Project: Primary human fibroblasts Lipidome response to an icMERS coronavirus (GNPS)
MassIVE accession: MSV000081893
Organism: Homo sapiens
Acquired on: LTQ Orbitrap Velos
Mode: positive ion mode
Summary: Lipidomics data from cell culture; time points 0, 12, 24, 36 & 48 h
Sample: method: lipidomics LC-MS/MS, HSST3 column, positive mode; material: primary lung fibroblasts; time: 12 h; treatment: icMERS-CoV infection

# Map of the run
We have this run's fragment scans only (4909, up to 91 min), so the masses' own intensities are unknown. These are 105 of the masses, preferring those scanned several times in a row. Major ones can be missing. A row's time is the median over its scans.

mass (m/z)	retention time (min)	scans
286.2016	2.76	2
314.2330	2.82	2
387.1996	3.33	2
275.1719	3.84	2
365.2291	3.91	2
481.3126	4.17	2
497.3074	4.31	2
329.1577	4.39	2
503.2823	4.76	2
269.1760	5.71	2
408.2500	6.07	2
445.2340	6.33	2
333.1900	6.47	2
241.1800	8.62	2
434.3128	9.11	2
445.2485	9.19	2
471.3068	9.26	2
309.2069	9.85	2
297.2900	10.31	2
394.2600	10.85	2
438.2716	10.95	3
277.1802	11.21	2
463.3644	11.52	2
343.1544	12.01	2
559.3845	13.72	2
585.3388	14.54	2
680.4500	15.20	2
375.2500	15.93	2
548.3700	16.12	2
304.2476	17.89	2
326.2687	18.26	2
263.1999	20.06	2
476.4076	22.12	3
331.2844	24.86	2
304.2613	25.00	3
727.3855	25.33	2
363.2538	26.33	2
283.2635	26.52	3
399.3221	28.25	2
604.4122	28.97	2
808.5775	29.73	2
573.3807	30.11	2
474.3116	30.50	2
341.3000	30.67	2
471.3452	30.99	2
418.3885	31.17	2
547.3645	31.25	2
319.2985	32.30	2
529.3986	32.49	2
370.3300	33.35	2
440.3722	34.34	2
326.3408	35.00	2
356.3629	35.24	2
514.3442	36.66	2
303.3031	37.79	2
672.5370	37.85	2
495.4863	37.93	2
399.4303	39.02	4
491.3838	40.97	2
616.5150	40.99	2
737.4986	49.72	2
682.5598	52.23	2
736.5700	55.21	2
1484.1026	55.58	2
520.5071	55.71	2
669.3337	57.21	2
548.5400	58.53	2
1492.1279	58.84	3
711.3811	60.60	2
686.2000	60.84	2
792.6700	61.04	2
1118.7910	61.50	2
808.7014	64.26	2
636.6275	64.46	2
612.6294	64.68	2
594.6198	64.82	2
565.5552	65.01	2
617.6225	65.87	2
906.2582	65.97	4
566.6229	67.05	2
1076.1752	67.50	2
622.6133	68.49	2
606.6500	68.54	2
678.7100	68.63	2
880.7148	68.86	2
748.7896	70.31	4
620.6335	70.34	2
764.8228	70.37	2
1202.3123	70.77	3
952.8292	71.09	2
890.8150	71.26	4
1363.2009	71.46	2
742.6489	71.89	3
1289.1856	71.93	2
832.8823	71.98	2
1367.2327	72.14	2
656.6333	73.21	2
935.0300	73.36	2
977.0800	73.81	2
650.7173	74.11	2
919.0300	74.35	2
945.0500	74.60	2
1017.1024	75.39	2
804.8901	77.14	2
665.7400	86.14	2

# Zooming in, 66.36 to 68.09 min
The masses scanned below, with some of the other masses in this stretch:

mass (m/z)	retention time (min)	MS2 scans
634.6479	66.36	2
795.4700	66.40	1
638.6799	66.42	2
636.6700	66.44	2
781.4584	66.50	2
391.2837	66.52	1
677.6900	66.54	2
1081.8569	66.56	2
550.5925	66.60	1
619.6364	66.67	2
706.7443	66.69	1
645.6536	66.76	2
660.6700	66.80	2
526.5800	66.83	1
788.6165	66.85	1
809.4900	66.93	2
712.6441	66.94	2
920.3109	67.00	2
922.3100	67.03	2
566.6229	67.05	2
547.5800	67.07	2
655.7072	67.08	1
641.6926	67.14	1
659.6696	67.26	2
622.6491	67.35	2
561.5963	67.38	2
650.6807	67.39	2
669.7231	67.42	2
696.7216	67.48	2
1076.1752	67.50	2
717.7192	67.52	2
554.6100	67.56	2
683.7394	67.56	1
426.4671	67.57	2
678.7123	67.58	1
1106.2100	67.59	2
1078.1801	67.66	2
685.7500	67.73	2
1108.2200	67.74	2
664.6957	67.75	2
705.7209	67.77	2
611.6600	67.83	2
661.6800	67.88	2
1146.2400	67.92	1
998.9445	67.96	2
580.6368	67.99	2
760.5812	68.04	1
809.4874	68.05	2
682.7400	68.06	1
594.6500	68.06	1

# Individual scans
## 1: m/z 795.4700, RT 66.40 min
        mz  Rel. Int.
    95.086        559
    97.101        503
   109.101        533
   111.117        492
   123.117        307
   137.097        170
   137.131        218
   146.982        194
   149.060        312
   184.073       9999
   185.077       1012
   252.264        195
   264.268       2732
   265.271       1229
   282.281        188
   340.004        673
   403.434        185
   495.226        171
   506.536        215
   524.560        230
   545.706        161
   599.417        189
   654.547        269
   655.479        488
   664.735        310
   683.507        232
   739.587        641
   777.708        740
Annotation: Fragments with one fitting formula: 109.101 C8H13+, 97.101 C7H13+, 95.086 C7H11+.

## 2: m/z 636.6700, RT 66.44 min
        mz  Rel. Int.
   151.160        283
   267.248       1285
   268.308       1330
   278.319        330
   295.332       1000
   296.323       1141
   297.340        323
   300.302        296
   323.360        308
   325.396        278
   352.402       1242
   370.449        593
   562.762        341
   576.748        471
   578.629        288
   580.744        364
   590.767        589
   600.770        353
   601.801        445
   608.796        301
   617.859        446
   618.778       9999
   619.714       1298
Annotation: Composition C42H86NO2+; not identified further. This scan alone may not settle the call.

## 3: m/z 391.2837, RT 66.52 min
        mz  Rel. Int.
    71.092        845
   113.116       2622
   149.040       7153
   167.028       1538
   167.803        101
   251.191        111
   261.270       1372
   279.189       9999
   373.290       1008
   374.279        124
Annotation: Likely siloxane background ion. Estimated probability 0.95.

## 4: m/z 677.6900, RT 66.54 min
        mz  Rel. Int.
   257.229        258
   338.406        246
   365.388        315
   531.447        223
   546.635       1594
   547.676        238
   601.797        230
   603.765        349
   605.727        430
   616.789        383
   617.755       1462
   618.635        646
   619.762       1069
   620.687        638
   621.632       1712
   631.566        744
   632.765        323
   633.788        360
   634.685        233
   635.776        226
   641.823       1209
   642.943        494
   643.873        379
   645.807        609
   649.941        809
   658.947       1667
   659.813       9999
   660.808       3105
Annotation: Best ion formula, uncertain: C44H89N2O2+. Another ion of the same compound would help confirm this.

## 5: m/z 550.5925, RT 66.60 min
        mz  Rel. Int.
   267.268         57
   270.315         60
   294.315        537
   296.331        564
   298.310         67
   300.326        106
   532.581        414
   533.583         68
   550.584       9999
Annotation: Losses from the precursor: H2O to 532.581. Ranked ion formulas (unconfirmed): C37H76NO+ 0.89. Top candidate: [M+H]+ of C37H75NO. Assuming C37H76NO+: peaks explained: 532.581 C37H74N+, 300.326 C19H42NO+, 298.310 C19H40NO+, 296.331 C20H42N+, 294.315 C20H40N+, 270.315 C18H40N+, 267.268 C18H35O+.

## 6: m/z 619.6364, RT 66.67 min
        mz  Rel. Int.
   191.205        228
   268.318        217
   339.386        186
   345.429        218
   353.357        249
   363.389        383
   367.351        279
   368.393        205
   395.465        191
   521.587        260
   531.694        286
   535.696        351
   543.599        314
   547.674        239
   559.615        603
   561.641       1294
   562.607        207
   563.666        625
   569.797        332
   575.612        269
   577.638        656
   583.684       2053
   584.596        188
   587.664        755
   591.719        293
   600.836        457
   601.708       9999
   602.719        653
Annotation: Composition C42H83O2+; not identified further. This scan alone may not settle the call.

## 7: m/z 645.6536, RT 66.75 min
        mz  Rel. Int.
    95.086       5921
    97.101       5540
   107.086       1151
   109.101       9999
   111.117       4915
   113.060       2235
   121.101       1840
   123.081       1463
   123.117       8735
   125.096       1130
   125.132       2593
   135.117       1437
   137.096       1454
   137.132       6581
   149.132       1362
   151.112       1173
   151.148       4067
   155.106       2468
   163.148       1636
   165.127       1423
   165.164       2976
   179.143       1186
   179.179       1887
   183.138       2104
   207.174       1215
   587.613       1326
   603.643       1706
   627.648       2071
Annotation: Best ion formula, uncertain: C44H85O2+. Estimated probability 0.64.
Assigned peaks:
- 627.648 C44H83O+ (H2O lost)
- 603.643 C42H83O+ (C2H2O lost)
- 587.613 C41H79O+ (C3H6O lost)
- 207.174 C14H23O+
- 183.138 C11H19O2+
- 179.179 C13H23+
- 179.143 C12H19O+
- 165.164 C12H21+
- 165.127 C11H17O+
- 163.148 C12H19+
- 155.106 C9H15O2+
- 151.148 C11H19+
- 151.112 C10H15O+
- 149.132 C11H17+
- 137.132 C10H17+
- 137.096 C9H13O+
- 135.117 C10H15+
- 125.132 C9H17+
- 125.096 C8H13O+
- 123.117 C9H15+
- 123.081 C8H11O+
- 121.101 C9H13+
- 113.060 C6H9O2+
- 111.117 C8H15+
- 109.101 C8H13+
- 107.086 C8H11+
- 97.101 C7H13+
- 95.086 C7H11+

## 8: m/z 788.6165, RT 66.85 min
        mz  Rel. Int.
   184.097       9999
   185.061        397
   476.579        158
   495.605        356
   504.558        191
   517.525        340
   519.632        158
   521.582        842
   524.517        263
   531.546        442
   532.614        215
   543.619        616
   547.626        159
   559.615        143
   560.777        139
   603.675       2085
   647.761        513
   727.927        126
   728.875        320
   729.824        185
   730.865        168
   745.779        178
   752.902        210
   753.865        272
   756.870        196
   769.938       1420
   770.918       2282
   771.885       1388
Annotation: Tentatively the lipid PC 36:1 (C44H86NO8P, [M+H]+). Estimated probability 0.58.
Assigned peaks:
- 603.675 C43H87+
- 531.546 C37H71O+
- 184.097 C9H14NO3+

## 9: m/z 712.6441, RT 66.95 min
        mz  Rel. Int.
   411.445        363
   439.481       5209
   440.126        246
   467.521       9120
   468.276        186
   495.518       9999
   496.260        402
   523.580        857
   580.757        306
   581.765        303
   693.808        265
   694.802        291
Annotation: Composition C43H86NO6+; not identified further. This scan alone may not settle the call.

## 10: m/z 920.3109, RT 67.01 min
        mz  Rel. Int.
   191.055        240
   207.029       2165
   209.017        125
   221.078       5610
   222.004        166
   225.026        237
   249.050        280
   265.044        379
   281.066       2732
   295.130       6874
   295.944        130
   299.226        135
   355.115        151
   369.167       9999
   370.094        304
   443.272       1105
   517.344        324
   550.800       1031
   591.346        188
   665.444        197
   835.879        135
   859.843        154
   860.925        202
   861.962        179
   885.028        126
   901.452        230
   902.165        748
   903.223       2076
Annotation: Likely siloxane background ion. This scan alone may not settle the call. Estimated probability 0.93.

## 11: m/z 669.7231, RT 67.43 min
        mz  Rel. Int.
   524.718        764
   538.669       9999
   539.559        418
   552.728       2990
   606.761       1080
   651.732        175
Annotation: Likely inorganic or metal-containing ion. This scan alone may not settle the call. Estimated probability 0.77.

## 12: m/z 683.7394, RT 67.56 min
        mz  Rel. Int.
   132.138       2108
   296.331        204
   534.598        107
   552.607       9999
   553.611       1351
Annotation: Likely inorganic or metal-containing ion. Estimated probability 0.80.

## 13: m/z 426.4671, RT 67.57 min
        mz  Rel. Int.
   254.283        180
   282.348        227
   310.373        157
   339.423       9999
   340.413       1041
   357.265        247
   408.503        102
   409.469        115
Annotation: Composition C28H60NO+; not identified further. This scan alone may not settle the call. Much of the strong signal is not assigned to this ion.

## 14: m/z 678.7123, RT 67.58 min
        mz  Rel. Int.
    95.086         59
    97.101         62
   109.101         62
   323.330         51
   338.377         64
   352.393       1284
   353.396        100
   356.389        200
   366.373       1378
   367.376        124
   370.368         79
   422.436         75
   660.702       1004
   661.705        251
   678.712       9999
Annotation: Likely inorganic or metal-containing ion. This scan alone may not settle the call. Estimated probability 0.78.

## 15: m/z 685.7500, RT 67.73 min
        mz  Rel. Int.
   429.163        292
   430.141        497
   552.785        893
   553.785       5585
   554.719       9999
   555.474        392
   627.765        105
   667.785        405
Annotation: Likely inorganic or metal-containing ion. Estimated probability 0.80.

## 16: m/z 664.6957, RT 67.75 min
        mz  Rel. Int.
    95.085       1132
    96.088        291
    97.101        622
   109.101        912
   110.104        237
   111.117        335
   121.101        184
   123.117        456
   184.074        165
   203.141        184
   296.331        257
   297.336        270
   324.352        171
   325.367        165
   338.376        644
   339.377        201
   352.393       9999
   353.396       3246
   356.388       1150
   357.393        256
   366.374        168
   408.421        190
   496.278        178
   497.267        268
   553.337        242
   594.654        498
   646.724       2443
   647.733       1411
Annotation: Best ion formula, uncertain: C44H90NO2+. Estimated probability 0.68.
Assigned peaks:
- 594.654 C40H84NO+ (C4H6O lost)
- 356.388 C23H50NO+
- 352.393 C24H50N+
- 338.376 C23H48N+
- 123.117 C9H15+
- 109.101 C8H13+
- 97.101 C7H13+
- 95.085 C7H11+

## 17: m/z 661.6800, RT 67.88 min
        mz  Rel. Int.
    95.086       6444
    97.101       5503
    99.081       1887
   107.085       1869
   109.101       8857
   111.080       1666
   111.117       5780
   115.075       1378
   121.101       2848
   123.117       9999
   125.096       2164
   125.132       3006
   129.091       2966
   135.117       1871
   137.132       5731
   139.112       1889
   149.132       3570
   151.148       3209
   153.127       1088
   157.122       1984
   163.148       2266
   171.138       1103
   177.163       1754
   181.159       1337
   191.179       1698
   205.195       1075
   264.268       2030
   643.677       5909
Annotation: Fragments with one fitting formula: 163.148 C12H19+, 151.148 C11H19+, 135.117 C10H15+, 125.132 C9H17+, 123.117 C9H15+, 111.117 C8H15+, 109.101 C8H13+, 97.101 C7H13+, 95.086 C7H11+. Ranked ion formulas (unconfirmed): C45H89O2+ 0.37.

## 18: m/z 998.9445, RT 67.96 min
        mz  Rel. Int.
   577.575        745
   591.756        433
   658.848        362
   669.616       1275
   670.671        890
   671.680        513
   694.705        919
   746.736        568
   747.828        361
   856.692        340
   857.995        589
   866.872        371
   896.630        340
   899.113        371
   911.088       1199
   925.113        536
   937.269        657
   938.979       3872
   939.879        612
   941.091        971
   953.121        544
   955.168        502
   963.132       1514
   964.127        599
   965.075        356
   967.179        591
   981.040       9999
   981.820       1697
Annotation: Best ion formula, uncertain: C65H124NO5+. This scan alone may not settle the call.

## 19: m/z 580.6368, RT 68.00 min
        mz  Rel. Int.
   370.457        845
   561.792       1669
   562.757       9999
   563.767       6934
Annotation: Composition C39H82NO+; not identified further. This scan alone may not settle the call.

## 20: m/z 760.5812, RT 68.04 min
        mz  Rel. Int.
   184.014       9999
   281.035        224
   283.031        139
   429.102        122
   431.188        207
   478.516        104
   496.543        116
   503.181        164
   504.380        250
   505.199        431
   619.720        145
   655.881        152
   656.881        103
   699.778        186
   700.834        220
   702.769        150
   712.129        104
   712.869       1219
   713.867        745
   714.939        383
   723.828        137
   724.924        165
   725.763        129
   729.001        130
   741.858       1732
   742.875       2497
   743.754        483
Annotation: Best ion formula, uncertain: C42H83NO8P+. Estimated probability 0.55.

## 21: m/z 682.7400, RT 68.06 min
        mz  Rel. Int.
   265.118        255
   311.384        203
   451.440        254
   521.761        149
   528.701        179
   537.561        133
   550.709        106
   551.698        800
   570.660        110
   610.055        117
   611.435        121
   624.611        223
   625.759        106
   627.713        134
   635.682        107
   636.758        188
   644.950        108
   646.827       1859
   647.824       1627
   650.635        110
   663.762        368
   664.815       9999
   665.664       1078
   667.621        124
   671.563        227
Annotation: Likely inorganic or metal-containing ion. Estimated probability 0.80.

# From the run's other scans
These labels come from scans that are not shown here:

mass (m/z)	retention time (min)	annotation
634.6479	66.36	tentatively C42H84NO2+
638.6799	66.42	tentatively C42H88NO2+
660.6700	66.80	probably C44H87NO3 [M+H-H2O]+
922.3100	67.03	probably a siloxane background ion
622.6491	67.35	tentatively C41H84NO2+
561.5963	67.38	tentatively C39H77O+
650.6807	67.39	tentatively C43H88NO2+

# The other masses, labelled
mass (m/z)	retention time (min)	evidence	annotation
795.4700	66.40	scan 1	unassigned
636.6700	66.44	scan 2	probably C42H86NO2+
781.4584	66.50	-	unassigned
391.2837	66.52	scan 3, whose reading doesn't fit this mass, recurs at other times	unassigned (perhaps background, or a peak's tail)
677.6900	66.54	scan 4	tentatively C44H89N2O2+
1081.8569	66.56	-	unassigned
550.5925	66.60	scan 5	unassigned
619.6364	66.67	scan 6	probably C42H83O2+
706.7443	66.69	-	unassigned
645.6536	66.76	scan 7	tentatively C44H85O2+
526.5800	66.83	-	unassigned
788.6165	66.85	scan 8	tentatively PC 36:1, C44H86NO8P [M+H]+
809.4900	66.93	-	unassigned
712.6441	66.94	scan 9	probably C43H86NO6+
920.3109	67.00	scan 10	probably a siloxane background ion
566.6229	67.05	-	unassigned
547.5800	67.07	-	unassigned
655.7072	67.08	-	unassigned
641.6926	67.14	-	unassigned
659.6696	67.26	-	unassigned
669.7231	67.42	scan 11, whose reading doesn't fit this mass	unassigned
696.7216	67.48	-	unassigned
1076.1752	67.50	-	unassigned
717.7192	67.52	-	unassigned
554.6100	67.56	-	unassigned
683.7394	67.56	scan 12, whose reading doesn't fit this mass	unassigned
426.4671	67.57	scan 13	probably C28H60NO+ (the spectrum may be mixed)
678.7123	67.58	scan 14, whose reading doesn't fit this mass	unassigned
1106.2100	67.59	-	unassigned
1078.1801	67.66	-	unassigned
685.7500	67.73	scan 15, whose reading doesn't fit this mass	unassigned
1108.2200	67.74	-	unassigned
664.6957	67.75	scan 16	tentatively C44H90NO2+
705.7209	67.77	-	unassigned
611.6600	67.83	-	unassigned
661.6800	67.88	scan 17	unassigned
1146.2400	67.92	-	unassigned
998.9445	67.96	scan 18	tentatively C65H124NO5+
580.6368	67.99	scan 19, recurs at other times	probably C39H82NO+ (perhaps background, or a peak's tail)
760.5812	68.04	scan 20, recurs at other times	tentatively C42H83NO8P+ (perhaps background, or a peak's tail)
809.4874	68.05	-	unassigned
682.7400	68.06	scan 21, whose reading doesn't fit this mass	unassigned
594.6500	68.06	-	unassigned